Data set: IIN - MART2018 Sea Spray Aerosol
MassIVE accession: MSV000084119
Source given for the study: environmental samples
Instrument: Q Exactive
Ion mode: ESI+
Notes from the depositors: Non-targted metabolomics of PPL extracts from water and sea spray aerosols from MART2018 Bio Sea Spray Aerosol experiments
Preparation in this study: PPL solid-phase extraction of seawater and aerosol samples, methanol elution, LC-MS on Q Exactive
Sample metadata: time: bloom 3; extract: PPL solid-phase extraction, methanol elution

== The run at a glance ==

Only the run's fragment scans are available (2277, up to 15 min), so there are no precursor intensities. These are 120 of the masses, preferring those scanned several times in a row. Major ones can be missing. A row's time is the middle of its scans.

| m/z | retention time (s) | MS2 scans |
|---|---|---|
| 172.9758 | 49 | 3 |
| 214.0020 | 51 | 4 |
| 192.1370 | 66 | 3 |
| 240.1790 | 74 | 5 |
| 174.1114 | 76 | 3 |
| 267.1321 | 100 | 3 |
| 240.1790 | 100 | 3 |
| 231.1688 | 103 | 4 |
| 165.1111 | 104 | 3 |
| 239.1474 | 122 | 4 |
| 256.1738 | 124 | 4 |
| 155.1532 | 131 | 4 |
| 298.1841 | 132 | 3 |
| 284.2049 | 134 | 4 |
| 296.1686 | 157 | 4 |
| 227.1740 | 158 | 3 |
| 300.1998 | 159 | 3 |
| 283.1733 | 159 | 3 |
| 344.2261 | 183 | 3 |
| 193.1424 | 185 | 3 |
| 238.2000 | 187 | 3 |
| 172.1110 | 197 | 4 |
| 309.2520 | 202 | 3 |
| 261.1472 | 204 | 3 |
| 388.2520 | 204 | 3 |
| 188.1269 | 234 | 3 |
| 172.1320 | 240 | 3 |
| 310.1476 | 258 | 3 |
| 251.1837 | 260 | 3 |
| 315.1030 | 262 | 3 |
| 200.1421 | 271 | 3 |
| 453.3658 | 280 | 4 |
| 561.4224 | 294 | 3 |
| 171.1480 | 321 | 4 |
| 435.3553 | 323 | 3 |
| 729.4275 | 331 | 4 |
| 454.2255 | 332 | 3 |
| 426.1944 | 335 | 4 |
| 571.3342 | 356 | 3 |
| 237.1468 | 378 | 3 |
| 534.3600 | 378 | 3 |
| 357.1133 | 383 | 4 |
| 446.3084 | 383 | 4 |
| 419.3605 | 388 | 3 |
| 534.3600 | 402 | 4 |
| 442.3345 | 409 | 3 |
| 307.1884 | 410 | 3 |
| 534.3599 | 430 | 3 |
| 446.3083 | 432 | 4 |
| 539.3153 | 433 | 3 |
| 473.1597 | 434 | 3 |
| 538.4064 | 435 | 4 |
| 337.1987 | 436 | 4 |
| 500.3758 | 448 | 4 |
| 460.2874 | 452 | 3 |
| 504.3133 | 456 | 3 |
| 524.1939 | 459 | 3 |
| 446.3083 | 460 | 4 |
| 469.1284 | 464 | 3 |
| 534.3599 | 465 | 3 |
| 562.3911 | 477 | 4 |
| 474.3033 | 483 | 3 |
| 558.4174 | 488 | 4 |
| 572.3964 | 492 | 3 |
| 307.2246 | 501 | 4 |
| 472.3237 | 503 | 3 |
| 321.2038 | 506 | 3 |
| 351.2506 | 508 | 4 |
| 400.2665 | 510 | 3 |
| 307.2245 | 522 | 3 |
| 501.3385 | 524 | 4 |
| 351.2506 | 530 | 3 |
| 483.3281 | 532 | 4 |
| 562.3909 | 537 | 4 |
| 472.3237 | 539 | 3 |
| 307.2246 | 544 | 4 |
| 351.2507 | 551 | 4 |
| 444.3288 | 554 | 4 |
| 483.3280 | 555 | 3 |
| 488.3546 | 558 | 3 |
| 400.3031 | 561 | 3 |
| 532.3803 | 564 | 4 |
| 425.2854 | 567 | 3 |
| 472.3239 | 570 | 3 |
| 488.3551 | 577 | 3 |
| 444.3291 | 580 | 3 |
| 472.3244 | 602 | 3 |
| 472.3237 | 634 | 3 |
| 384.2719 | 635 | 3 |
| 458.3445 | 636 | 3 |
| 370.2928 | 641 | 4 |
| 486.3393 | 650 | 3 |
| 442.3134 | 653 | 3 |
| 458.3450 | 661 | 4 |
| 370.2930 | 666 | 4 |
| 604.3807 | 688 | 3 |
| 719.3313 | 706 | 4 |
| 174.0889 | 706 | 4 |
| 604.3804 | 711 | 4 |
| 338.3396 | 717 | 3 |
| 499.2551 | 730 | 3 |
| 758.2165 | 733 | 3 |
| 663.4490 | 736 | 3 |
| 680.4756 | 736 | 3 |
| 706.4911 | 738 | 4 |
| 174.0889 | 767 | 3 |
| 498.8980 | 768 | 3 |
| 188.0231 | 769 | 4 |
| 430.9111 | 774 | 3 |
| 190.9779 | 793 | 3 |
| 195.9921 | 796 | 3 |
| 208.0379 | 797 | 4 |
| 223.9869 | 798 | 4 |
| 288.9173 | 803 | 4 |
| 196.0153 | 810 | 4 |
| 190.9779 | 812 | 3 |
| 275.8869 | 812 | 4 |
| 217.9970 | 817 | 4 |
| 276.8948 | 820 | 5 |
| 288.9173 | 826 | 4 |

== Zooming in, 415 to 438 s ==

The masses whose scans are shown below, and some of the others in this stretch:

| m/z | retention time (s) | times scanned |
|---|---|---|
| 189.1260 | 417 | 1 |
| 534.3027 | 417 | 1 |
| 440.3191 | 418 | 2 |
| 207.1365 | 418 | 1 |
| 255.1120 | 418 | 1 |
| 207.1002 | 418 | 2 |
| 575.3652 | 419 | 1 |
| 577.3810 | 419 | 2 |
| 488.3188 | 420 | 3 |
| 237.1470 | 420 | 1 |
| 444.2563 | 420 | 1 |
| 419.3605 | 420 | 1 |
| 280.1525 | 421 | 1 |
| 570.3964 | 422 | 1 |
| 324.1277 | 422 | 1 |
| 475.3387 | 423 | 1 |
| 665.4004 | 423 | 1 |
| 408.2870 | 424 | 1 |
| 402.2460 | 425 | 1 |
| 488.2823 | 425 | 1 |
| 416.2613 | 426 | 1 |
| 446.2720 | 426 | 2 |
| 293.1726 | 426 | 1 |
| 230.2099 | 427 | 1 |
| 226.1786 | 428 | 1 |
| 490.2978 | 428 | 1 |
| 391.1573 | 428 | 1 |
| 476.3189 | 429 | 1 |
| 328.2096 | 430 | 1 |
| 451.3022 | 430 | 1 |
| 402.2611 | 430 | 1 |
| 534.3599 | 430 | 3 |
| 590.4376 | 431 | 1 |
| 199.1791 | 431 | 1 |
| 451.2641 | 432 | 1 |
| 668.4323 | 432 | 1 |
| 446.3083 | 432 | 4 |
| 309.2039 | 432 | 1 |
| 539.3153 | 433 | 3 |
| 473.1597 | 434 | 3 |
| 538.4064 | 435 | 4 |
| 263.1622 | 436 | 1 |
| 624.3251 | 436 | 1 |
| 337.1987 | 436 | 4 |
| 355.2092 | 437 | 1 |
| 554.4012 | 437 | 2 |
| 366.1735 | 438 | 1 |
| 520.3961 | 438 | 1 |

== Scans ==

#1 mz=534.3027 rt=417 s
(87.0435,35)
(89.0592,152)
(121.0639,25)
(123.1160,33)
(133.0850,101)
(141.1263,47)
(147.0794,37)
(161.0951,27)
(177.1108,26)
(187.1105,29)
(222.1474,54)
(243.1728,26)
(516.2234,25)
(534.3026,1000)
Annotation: Ion formula probably C29H44NO8+. Estimated probability 0.88.
Peak assignments: 87.0435 C4H7O2+; 121.0639 C8H9O+; 123.1160 C9H15+; 141.1263 C9H17O+; 147.0794 C10H11O+; 161.0951 C11H13O+; 187.1105 C13H15O+; 222.1474 C13H20NO2+; 243.1728 C17H23O+; 534.3026 C29H44NO8+ (precursor)

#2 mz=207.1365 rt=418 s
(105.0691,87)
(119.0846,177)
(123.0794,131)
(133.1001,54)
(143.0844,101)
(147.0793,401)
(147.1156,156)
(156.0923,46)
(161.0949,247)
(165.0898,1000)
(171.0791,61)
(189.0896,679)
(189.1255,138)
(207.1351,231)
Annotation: Composition C13H19O2+; not identified further. Estimated probability 0.99.
Peak assignments: 105.0691 C8H9+ loss of C5H10O2; 119.0846 C9H11+ loss of C4H8O2; 123.0794 C8H11O+ loss of C5H8O; 133.1001 C10H13+ loss of C3H6O2; 143.0844 C11H11+; 147.0793 C10H11O+ loss of C3H8O; 147.1156 C11H15+ loss of C2H4O2; 161.0949 C11H13O+ loss of C2H6O; 165.0898 C10H13O2+ loss of C3H6; 189.1255 C13H17O+ loss of H2O; 207.1351 C13H19O2+ (precursor)

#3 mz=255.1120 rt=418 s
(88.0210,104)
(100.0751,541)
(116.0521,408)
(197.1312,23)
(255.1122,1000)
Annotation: [M+Na]+ of C10H20N2O2S; best candidate, uncertain: diethylcarbamothioyl N,N-diethylcarbamate, CCN(CC)C(=O)OC(=S)N(CC)CC. Estimated probability 0.56.
Peak assignments: 88.0210 C3H6NS+ loss of C7H14NNaO2; 100.0751 C5H10NO+ loss of C5H10NNaOS; 116.0521 C5H10NS+ loss of C5H10NNaO2; 255.1122 C10H20N2NaO2S+ (precursor)

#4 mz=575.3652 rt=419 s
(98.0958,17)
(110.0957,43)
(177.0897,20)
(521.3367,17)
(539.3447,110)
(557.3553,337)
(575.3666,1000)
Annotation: Ion formula probably C32H51N2O7+. Estimated probability 0.81.
Peak assignments: 98.0958 C6H12N+; 110.0957 C7H12N+; 177.0897 C11H13O2+; 539.3447 C32H47N2O5+ loss of 2 H2O; 557.3553 C32H49N2O6+ loss of H2O; 575.3666 C32H51N2O7+ (precursor)

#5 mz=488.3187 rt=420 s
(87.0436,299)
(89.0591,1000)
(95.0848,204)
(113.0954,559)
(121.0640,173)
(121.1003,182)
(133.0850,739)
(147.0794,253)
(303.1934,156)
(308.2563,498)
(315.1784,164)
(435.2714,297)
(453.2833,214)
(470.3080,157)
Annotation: Composition C25H46NO8+; not identified further. Estimated probability 0.98.
Peak assignments: 87.0436 C4H7O2+; 89.0591 C4H9O2+; 95.0848 C7H11+; 113.0954 C7H13O+; 121.0640 C8H9O+; 121.1003 C9H13+; 133.0850 C6H13O3+; 147.0794 C10H11O+; 308.2563 C19H34NO2+ loss of C6H12O6; 315.1784 C16H27O6+ loss of C9H19NO2; 435.2714 C25H39O6+ loss of 2 H2O + NH3; 453.2833 C25H41O7+ loss of H2O + NH3; 470.3080 C25H44NO7+ loss of H2O

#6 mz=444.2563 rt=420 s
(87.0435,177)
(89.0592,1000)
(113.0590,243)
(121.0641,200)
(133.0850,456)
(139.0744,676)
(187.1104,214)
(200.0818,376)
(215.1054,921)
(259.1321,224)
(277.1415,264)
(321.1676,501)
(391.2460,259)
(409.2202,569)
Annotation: Ion formula probably C22H38NO8+. Estimated probability 0.72.
Peak assignments: 87.0435 C4H7O2+; 89.0592 C4H9O2+; 113.0590 C6H9O2+; 121.0641 C8H9O+; 133.0850 C6H13O3+; 139.0744 C8H11O2+; 187.1104 C13H15O+; 200.0818 C13H12O2+•; 215.1054 C14H15O2+; 409.2202 C22H33O7+ loss of H2O + NH3

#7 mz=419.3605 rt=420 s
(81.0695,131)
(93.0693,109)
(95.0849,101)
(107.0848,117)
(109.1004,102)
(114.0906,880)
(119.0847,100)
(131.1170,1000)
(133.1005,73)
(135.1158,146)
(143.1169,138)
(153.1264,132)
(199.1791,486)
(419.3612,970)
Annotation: C26H47N2O2+; most likely C26H46N2O2 as [M+H]+. No structure assigned. Estimated probability 0.87.
Peak assignments: 81.0695 C6H9+; 93.0693 C7H9+; 95.0849 C7H11+; 107.0848 C8H11+; 109.1004 C8H13+; 114.0906 C6H12NO+; 119.0847 C9H11+; 131.1170 C6H15N2O+; 133.1005 C10H13+; 135.1158 C10H15+; 143.1169 C7H15N2O+; 153.1264 C10H17O+; 199.1791 C11H23N2O+; 419.3612 C26H47N2O2+ (precursor)

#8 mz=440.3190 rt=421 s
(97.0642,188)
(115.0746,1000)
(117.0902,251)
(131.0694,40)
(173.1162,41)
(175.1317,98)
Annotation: C21H46NO8+; most likely C21H42O8 as [M+NH4]+. No structure assigned. Estimated probability 0.97. Class: Organooxygen compounds.
Structure candidates for C21H42O8 [M+NH4]+, most likely first: CC(O)COC(C)COC(C)COC(C)COC(C)COC(C)COCC1CO1 (in silico), p=13%; something else, p=87%
Peak assignments: 97.0642 C6H9O+; 115.0746 C6H11O2+; 117.0902 C6H13O2+; 131.0694 C6H11O3+; 173.1162 C9H17O3+; 175.1317 C9H19O3+

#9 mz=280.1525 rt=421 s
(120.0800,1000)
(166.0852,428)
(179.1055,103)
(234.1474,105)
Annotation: Composition C15H22NO4+; not identified further. Estimated probability 1.00. Class: Carboxylic acids and derivatives.
Peak assignments: 120.0800 C8H10N+ loss of C7H12O4; 166.0852 C9H12NO2+ loss of C6H10O2; 179.1055 C11H15O2+ loss of C4H7NO2; 234.1474 C14H20NO2+ loss of CH2O2

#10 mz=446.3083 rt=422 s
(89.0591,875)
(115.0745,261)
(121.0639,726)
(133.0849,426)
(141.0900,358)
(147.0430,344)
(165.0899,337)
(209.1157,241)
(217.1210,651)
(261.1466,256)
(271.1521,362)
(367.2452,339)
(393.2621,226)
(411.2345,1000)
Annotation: C23H44NO7+; most likely C23H40O7 as [M+NH4]+. No structure assigned. Estimated probability 0.92. Class: Benzene and substituted derivatives. This scan alone may not settle the call.
Peak assignments: 89.0591 C4H9O2+; 115.0745 C6H11O2+; 121.0639 C8H9O+; 133.0849 C6H13O3+; 141.0900 C8H13O2+; 147.0430 C9H7O2+; 165.0899 C10H13O2+; 209.1157 C12H17O3+; 217.1210 C14H17O2+; 271.1521 C14H23O5+ loss of C9H21NO2; 367.2452 C21H35O5+; 393.2621 C23H37O5+ loss of 2 H2O + NH3

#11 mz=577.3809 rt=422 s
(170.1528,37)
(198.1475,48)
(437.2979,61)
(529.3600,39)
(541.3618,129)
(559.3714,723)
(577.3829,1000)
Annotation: Ion formula probably C32H53N2O7+. Estimated probability 0.55.
Peak assignments: 170.1528 C10H20NO+; 198.1475 C11H20NO2+; 437.2979 C24H41N2O5+ loss of C8H12O2; 529.3600 C31H49N2O5+ loss of CH4O2; 541.3618 C32H49N2O5+ loss of 2 H2O; 559.3714 C32H51N2O6+ loss of H2O; 577.3829 C32H53N2O7+ (precursor)

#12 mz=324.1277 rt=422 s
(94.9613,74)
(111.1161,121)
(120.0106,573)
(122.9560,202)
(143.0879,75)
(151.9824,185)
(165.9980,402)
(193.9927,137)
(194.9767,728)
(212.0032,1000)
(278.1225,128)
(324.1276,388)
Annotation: C13H26NO4S2+; most likely C13H25NO4S2 as [M+H]+. No structure assigned. Estimated probability 0.99. Class: Carboxylic acids and derivatives.
Structure candidates for C13H25NO4S2 [M+H]+, most likely first: CCCCCCCCOC(=O)CSSCC(N)C(=O)O (in silico), p=14%; CCCCC(CC)COC(=O)CSSCC(N)C(=O)O (in silico), p=5%; something else, p=81%
Peak assignments: 94.9613 CH3OS2+; 111.1161 C8H15+; 120.0106 C3H6NO2S+; 122.9560 C2H3O2S2+; 143.0879 C8H15S+ loss of C5H11NO4S; 151.9824 C3H6NO2S2+ loss of C10H20O2; 165.9980 C4H8NO2S2+ loss of C9H18O2; 193.9927 C5H8NO3S2+ loss of C8H18O; 194.9767 C5H7O4S2+ loss of C8H19N; 212.0032 C5H10NO4S2+ loss of C8H16; 278.1225 C12H24NO2S2+ loss of CH2O2; 324.1276 C13H26NO4S2+ (precursor)

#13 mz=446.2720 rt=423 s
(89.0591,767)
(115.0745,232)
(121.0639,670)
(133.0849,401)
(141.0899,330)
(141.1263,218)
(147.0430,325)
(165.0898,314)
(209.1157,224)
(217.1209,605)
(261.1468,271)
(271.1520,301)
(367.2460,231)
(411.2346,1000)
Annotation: C22H40NO8+; most likely C22H36O8 as [M+NH4]+. No structure assigned. Estimated probability 0.83.
Peak assignments: 89.0591 C4H9O2+; 115.0745 C6H11O2+; 121.0639 C8H9O+; 133.0849 C6H13O3+; 141.0899 C8H13O2+; 141.1263 C9H17O+; 147.0430 C9H7O2+; 165.0898 C10H13O2+; 209.1157 C12H17O3+; 217.1209 C14H17O2+; 271.1520 C14H23O5+ loss of C8H17NO3; 367.2460 C21H35O5+ loss of CH5NO3; 411.2346 C22H35O7+ loss of H2O + NH3

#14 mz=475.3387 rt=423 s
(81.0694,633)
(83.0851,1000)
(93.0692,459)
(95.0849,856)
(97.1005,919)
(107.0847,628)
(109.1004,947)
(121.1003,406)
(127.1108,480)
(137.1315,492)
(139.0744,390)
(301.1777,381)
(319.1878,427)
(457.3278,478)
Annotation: Composition C29H47O5+; not identified further. Estimated probability 0.99.
Peak assignments: 81.0694 C6H9+; 83.0851 C6H11+; 93.0692 C7H9+; 95.0849 C7H11+; 97.1005 C7H13+; 107.0847 C8H11+; 109.1004 C8H13+; 121.1003 C9H13+; 127.1108 C8H15O+; 137.1315 C10H17+; 139.0744 C8H11O2+; 301.1777 C19H25O3+ loss of C10H22O2; 319.1878 C19H27O4+ loss of C10H20O; 457.3278 C29H45O4+ loss of H2O

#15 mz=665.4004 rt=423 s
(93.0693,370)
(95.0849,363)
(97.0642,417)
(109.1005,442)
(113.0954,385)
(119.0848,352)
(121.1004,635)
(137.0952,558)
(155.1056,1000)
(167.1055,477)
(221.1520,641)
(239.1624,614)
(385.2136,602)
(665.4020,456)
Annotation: Ion formula probably C40H57O8+. Estimated probability 0.64.
Peak assignments: 93.0693 C7H9+; 95.0849 C7H11+; 97.0642 C6H9O+; 109.1005 C8H13+; 113.0954 C7H13O+; 119.0848 C9H11+; 121.1004 C9H13+; 137.0952 C9H13O+; 155.1056 C9H15O2+; 167.1055 C10H15O2+; 221.1520 C14H21O2+; 239.1624 C14H23O3+; 385.2136 C27H29O2+; 665.4020 C40H57O8+ (precursor)

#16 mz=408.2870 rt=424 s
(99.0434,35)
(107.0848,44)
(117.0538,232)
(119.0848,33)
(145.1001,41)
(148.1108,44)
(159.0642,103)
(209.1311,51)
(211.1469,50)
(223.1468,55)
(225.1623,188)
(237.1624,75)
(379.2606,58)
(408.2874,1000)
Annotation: Low-mass fragments fit 159.0642 C7H11O4+, 148.1108 C10H14N+, 145.1001 C11H13+, 119.0848 C9H11+, 117.0538 C5H9O3+, 107.0848 C8H11+, 99.0434 C5H7O2+.

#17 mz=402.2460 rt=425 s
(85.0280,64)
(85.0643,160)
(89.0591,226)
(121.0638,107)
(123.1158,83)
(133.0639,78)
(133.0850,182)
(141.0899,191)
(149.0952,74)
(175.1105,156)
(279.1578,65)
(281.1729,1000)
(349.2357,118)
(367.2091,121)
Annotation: C20H36NO7+; most likely C20H32O7 as [M+NH4]+. No structure assigned. Estimated probability 0.81.
Peak assignments: 85.0280 C4H5O2+; 85.0643 C5H9O+; 89.0591 C4H9O2+; 121.0638 C8H9O+; 123.1158 C9H15+; 133.0639 C9H9O+; 133.0850 C6H13O3+; 141.0899 C8H13O2+; 149.0952 C10H13O+; 175.1105 C12H15O+; 281.1729 C16H25O4+ loss of C4H11NO3; 367.2091 C20H31O6+ loss of H2O + NH3

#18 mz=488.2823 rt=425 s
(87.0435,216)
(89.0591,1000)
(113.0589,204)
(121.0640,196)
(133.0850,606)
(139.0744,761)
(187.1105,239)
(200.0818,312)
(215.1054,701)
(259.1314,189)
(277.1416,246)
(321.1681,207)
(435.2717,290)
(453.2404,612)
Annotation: Low-mass fragments fit 133.0850 C6H13O3+, 121.0640 C8H9O+, 113.0589 C6H9O2+, 89.0591 C4H9O2+, 87.0435 C4H7O2+. Commonly read as 133.0850 (polyethylene glycol unit), 89.0591 (polyethylene glycol unit), though other structures fit.

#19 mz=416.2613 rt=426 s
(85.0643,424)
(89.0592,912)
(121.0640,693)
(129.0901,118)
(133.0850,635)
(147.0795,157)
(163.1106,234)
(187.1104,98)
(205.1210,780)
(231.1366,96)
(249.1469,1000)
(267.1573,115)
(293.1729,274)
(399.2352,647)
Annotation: C21H38NO7+; most likely C21H34O7 as [M+NH4]+. No structure assigned. Estimated probability 0.83.
Peak assignments: 85.0643 C5H9O+; 89.0592 C4H9O2+; 121.0640 C8H9O+; 129.0901 C7H13O2+; 133.0850 C6H13O3+; 147.0795 C10H11O+; 163.1106 C11H15O+; 187.1104 C13H15O+; 205.1210 C13H17O2+; 267.1573 C15H23O4+ loss of C6H15NO3; 399.2352 C21H35O7+ loss of NH3

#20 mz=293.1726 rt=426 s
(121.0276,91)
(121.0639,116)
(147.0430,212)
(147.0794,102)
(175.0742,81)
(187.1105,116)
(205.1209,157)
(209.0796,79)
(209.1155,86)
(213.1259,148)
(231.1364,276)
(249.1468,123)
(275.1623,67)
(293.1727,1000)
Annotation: Composition C17H25O4+; not identified further. Estimated probability 0.98.
Peak assignments: 121.0276 C7H5O2+ loss of C10H20O2; 121.0639 C8H9O+ loss of C9H16O3; 147.0430 C9H7O2+ loss of C8H18O2; 147.0794 C10H11O+ loss of C7H14O3; 175.0742 C11H11O2+ loss of C6H14O2; 187.1105 C13H15O+ loss of C4H10O3; 205.1209 C13H17O2+ loss of C4H8O2; 209.0796 C11H13O4+ loss of C6H12; 209.1155 C12H17O3+ loss of C5H8O; 213.1259 C15H17O+; 231.1364 C15H19O2+ loss of C2H6O2; 249.1468 C15H21O3+ loss of C2H4O; 275.1623 C17H23O3+ loss of H2O; 293.1727 C17H25O4+ (precursor)

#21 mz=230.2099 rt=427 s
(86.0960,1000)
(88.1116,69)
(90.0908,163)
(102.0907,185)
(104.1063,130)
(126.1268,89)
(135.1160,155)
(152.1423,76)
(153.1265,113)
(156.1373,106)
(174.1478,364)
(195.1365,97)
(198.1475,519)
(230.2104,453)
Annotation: Composition C13H28NO2+; not identified further. Estimated probability 1.00.
Peak assignments: 86.0960 C5H12N+ loss of C8H16O2; 88.1116 C5H14N+ loss of C8H14O2; 90.0908 C4H12NO+ loss of C9H16O; 102.0907 C5H12NO+ loss of C8H16O; 104.1063 C5H14NO+ loss of C8H14O; 126.1268 C8H16N+ loss of C5H12O2; 135.1160 C10H15+; 152.1423 C10H18N+; 153.1265 C10H17O+; 156.1373 C9H18NO+ loss of C4H10O; 174.1478 C9H20NO2+ loss of C4H8; 230.2104 C13H28NO2+ (precursor)

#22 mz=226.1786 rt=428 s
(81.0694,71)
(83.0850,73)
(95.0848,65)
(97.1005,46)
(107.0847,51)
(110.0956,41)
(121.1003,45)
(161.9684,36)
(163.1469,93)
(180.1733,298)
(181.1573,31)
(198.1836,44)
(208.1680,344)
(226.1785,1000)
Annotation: Composition C13H24NO2+; not identified further. Estimated probability 0.99.
Peak assignments: 81.0694 C6H9+ loss of C7H15NO2; 83.0850 C6H11+ loss of C7H13NO2; 95.0848 C7H11+ loss of C6H13NO2; 97.1005 C7H13+ loss of C6H11NO2; 107.0847 C8H11+ loss of C5H13NO2; 110.0956 C7H12N+ loss of C6H12O2; 121.1003 C9H13+ loss of C4H11NO2; 163.1469 C12H19+ loss of CH5NO2; 180.1733 C12H22N+ loss of CH2O2; 181.1573 C12H21O+ loss of CH3NO; 198.1836 C12H24NO+ loss of CO; 208.1680 C13H22NO+ loss of H2O; 226.1785 C13H24NO2+ (precursor)

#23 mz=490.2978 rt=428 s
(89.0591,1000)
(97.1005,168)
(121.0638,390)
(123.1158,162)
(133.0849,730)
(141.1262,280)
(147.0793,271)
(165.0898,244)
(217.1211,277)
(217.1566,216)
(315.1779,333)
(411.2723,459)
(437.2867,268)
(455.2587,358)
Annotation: C24H44NO9+; most likely C24H40O9 as [M+NH4]+. No structure assigned. Estimated probability 0.84.
Peak assignments: 89.0591 C4H9O2+; 97.1005 C7H13+; 121.0638 C8H9O+; 123.1158 C9H15+; 133.0849 C6H13O3+; 141.1262 C9H17O+; 147.0793 C10H11O+; 165.0898 C10H13O2+; 217.1211 C14H17O2+; 217.1566 C15H21O+; 315.1779 C16H27O6+ loss of C8H17NO3; 411.2723 C23H39O6+ loss of CH5NO3

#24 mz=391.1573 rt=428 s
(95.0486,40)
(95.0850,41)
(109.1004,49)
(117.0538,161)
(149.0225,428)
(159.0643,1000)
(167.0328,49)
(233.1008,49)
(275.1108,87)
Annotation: Best formula C17H26O10 as [M+H]+; not identified further.
Peak assignments: 95.0486 C6H7O+; 95.0850 C7H11+; 109.1004 C8H13+; 117.0538 C5H9O3+; 149.0225 C8H5O3+; 159.0643 C7H11O4+; 167.0328 C8H7O4+; 233.1008 C10H17O6+ loss of C7H10O4; 275.1108 C12H19O7+ loss of C5H8O3

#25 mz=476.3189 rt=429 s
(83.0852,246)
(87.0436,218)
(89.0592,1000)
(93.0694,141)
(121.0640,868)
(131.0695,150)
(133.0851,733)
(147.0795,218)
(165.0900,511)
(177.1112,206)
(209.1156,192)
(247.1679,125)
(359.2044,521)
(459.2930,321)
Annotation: C24H46NO8+; most likely C24H42O8 as [M+NH4]+. No structure assigned. Estimated probability 1.00.
Peak assignments: 83.0852 C6H11+; 87.0436 C4H7O2+; 89.0592 C4H9O2+; 93.0694 C7H9+; 121.0640 C8H9O+; 131.0695 C6H11O3+; 133.0851 C6H13O3+; 147.0795 C10H11O+; 165.0900 C10H13O2+; 177.1112 C8H17O4+; 209.1156 C12H17O3+; 247.1679 C16H23O2+; 359.2044 C18H31O7+ loss of C6H15NO; 459.2930 C24H43O8+ loss of NH3

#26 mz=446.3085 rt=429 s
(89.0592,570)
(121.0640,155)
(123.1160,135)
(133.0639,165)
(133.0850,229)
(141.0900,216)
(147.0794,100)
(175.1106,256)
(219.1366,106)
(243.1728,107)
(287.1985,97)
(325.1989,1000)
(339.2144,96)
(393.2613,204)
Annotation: C23H44NO7+; most likely C23H40O7 as [M+NH4]+. No structure assigned. Estimated probability 0.95. Class: Benzene and substituted derivatives.
Peak assignments: 89.0592 C4H9O2+; 121.0640 C8H9O+; 123.1160 C9H15+; 133.0639 C9H9O+; 133.0850 C6H13O3+; 141.0900 C8H13O2+; 147.0794 C10H11O+; 175.1106 C12H15O+; 219.1366 C14H19O2+; 243.1728 C17H23O+; 393.2613 C23H37O5+ loss of 2 H2O + NH3

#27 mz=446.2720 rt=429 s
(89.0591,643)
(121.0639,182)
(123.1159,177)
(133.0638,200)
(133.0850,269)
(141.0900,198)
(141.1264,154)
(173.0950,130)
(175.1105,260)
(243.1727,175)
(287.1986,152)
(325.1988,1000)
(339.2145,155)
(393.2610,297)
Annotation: C22H40NO8+; most likely C22H36O8 as [M+NH4]+. No structure assigned. Estimated probability 0.87.
Peak assignments: 89.0591 C4H9O2+; 121.0639 C8H9O+; 123.1159 C9H15+; 133.0638 C9H9O+; 133.0850 C6H13O3+; 141.0900 C8H13O2+; 141.1264 C9H17O+; 173.0950 C12H13O+; 175.1105 C12H15O+; 243.1727 C17H23O+; 287.1986 C19H27O2+; 325.1988 C18H29O5+ loss of C4H11NO3; 339.2145 C19H31O5+ loss of C3H9NO3

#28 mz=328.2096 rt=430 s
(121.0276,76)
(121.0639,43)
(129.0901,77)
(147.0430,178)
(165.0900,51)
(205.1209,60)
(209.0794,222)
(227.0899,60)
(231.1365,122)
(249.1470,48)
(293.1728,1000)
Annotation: C17H30NO5+; most likely C17H26O5 as [M+NH4]+. No structure assigned. Estimated probability 0.97. Class: Organooxygen compounds.
Peak assignments: 121.0276 C7H5O2+; 121.0639 C8H9O+; 129.0901 C7H13O2+ loss of C10H17NO3; 147.0430 C9H7O2+; 165.0900 C10H13O2+ loss of C7H17NO3; 227.0899 C11H15O5+ loss of C6H15N; 231.1365 C15H19O2+; 249.1470 C15H21O3+; 293.1728 C17H25O4+ loss of H2O + NH3

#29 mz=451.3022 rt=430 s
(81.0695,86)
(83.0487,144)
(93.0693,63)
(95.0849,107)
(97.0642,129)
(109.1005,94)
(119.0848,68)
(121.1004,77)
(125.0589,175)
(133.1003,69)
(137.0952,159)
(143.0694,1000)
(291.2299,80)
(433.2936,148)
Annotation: Composition C26H43O6+; not identified further. Estimated probability 0.97.
Peak assignments: 81.0695 C6H9+; 83.0487 C5H7O+; 93.0693 C7H9+; 95.0849 C7H11+; 97.0642 C6H9O+; 109.1005 C8H13+; 119.0848 C9H11+; 121.1004 C9H13+; 125.0589 C7H9O2+; 133.1003 C10H13+; 137.0952 C9H13O+; 143.0694 C7H11O3+; 291.2299 C19H31O2+ loss of C7H12O4

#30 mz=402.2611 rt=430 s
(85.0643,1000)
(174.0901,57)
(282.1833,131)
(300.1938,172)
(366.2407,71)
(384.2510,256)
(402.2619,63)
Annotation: C24H36NO4+; most likely C24H35NO4 as [M+H]+. No structure assigned. Estimated probability 0.87.
Peak assignments: 85.0643 C5H9O+; 174.0901 C11H12NO+; 282.1833 C19H24NO+ loss of C5H12O3; 300.1938 C19H26NO2+ loss of C5H10O2; 366.2407 C24H32NO2+ loss of 2 H2O; 384.2510 C24H34NO3+ loss of H2O; 402.2619 C24H36NO4+ (precursor)

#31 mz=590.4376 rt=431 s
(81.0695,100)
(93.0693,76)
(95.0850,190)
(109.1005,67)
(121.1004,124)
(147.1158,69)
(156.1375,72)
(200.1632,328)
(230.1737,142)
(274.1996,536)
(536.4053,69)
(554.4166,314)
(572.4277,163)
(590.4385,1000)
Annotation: Composition C35H60NO6+; not identified further. Estimated probability 0.97.
Peak assignments: 81.0695 C6H9+; 93.0693 C7H9+; 95.0850 C7H11+; 109.1005 C8H13+; 121.1004 C9H13+; 147.1158 C11H15+; 156.1375 C9H18NO+; 200.1632 C11H22NO2+; 230.1737 C12H24NO3+; 274.1996 C14H28NO4+; 536.4053 C35H54NO3+ loss of 3 H2O; 554.4166 C35H56NO4+ loss of 2 H2O; 572.4277 C35H58NO5+ loss of H2O; 590.4385 C35H60NO6+ (precursor)

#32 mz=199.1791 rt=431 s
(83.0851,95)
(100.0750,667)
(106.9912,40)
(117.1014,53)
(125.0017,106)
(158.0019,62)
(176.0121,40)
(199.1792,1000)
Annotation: C11H23N2O+; most likely C11H22N2O as [M+H]+. No structure assigned. Estimated probability 0.77.
Peak assignments: 83.0851 C6H11+ loss of C5H12N2O; 100.0750 C5H10NO+ loss of C6H13N; 117.1014 C5H13N2O+ loss of C6H10; 199.1792 C11H23N2O+ (precursor)

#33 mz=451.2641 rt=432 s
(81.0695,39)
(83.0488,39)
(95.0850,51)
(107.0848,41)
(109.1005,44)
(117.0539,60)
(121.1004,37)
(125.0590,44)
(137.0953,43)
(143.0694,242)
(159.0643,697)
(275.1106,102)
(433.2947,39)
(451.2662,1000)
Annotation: Appears at about the same time as scan 10, and the two masses fit one molecule, C23H40O7, as [M+NH4]+ there and [M+Na]+ here. The ion is then C23H40NaO7+.
Peak assignments: 81.0695 C6H9+; 83.0488 C5H7O+; 95.0850 C7H11+; 107.0848 C8H11+; 109.1005 C8H13+; 117.0539 C5H9O3+; 121.1004 C9H13+; 125.0590 C7H9O2+; 137.0953 C9H13O+; 143.0694 C7H11O3+; 159.0643 C7H11O4+; 275.1106 C12H19O7+ loss of C11H21Na; 451.2662 C23H40NaO7+ (precursor)

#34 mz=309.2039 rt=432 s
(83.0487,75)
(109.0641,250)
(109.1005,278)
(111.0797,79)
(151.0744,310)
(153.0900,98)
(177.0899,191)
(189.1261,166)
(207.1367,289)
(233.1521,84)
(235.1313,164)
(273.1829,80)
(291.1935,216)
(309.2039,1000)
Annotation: Formula only (level 4): ion C18H29O4+; adduct uncertain.
Peak assignments: 83.0487 C5H7O+; 109.0641 C7H9O+; 109.1005 C8H13+; 111.0797 C7H11O+ loss of C11H18O3; 151.0744 C9H11O2+ loss of C9H18O2; 153.0900 C9H13O2+ loss of C9H16O2; 177.0899 C11H13O2+ loss of C7H16O2; 189.1261 C13H17O+ loss of C5H12O3; 207.1367 C13H19O2+ loss of C5H10O2; 233.1521 C15H21O2+ loss of C3H8O2; 235.1313 C14H19O3+ loss of C4H10O; 273.1829 C18H25O2+ loss of 2 H2O; 291.1935 C18H27O3+ loss of H2O; 309.2039 C18H29O4+ (precursor)

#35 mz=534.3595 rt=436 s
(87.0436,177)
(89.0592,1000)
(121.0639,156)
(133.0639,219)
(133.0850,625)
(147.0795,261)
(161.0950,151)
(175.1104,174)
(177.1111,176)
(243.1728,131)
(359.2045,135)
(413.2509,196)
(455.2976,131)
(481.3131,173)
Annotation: C27H52NO9+; most likely C27H48O9 as [M+NH4]+. No structure assigned. Estimated probability 0.98.
Peak assignments: 87.0436 C4H7O2+; 89.0592 C4H9O2+; 121.0639 C8H9O+; 133.0639 C9H9O+; 133.0850 C6H13O3+; 147.0795 C10H11O+; 161.0950 C11H13O+; 175.1104 C12H15O+; 177.1111 C8H17O4+; 243.1728 C17H23O+; 359.2045 C18H31O7+ loss of C9H21NO2; 455.2976 C25H43O7+; 481.3131 C27H45O7+ loss of 2 H2O + NH3

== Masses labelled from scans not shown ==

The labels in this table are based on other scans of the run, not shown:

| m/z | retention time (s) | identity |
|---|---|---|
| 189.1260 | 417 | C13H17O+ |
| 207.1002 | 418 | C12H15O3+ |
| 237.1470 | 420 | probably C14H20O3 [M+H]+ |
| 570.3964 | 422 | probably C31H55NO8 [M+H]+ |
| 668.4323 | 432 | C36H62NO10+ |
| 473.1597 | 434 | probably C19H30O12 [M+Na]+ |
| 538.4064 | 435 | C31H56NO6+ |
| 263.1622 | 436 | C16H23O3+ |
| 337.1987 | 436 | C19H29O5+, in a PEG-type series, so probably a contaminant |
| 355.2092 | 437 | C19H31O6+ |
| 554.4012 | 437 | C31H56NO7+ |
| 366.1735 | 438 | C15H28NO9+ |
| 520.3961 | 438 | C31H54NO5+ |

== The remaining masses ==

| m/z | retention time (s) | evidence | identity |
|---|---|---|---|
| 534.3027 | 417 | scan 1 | tentatively C29H44NO8+ |
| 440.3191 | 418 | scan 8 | probably C21H42O8 [M+NH4]+ |
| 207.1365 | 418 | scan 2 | C13H19O2+ |
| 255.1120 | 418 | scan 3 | tentatively diethylcarbamothioyl N,N-diethylcarbamate, C10H20N2O2S [M+Na]+ |
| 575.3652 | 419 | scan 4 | tentatively C32H51N2O7+ |
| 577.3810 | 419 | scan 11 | tentatively C32H53N2O7+ |
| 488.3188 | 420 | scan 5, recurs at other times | C25H46NO8+ (perhaps background, or a peak's tail) |
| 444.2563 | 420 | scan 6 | tentatively C22H38NO8+ |
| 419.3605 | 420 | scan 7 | probably C26H46N2O2 [M+H]+ |
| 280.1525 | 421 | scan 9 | C15H22NO4+ |
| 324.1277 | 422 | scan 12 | probably C13H25NO4S2 [M+H]+ |
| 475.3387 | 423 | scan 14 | C29H47O5+ |
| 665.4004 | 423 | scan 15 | tentatively C40H57O8+ |
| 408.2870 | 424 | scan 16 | no label |
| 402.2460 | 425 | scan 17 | probably C20H32O7 [M+NH4]+ |
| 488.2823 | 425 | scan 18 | no label |
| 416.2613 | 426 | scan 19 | probably C21H34O7 [M+NH4]+, in a PEG-type series, so probably a contaminant |
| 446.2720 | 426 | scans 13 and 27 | probably C22H36O8 [M+NH4]+ |
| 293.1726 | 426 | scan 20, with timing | probably [M+H-H2O]+ of the molecule that gives 328.2096 (C17H26O5), in a PEG-type series, so probably a contaminant |
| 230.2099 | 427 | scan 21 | C13H28NO2+ |
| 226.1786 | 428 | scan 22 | C13H24NO2+ |
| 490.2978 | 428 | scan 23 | probably C24H40O9 [M+NH4]+ |
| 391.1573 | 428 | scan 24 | probably C17H26O10 [M+H]+ |
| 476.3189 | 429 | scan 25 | probably C24H42O8 [M+NH4]+ |
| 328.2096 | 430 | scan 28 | probably C17H26O5 [M+NH4]+, in a PEG-type series, so probably a contaminant |
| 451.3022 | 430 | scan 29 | C26H43O6+ |
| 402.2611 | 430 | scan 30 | probably C24H35NO4 [M+H]+ |
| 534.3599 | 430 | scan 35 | probably C27H48O9 [M+NH4]+ |
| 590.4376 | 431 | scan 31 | C35H60NO6+ |
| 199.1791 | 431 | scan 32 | probably C11H22N2O [M+H]+ |
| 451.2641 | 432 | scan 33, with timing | probably [M+Na]+ of the molecule that gives 446.3083 (C23H40O7) |
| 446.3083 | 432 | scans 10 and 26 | probably C23H40O7 [M+NH4]+ |
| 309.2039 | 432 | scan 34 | C18H29O4+ |
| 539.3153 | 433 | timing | probably [M+Na]+ of the molecule that gives 534.3599 (C27H48O9) |
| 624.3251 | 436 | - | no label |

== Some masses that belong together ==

- At 430 s, 2 masses probably come from one molecule, C17H26O5, in a PEG-type series, so probably a contaminant: 328.2096 [M+NH4]+ and 293.1726 [M+H-H2O]+.
- At 430 s, 2 masses probably come from one molecule, C27H48O9: 534.3599 [M+NH4]+ and 539.3153 [M+Na]+.
- At 432 s, 2 masses probably come from one molecule, C23H40O7: 446.3083 [M+NH4]+ and 451.2641 [M+Na]+.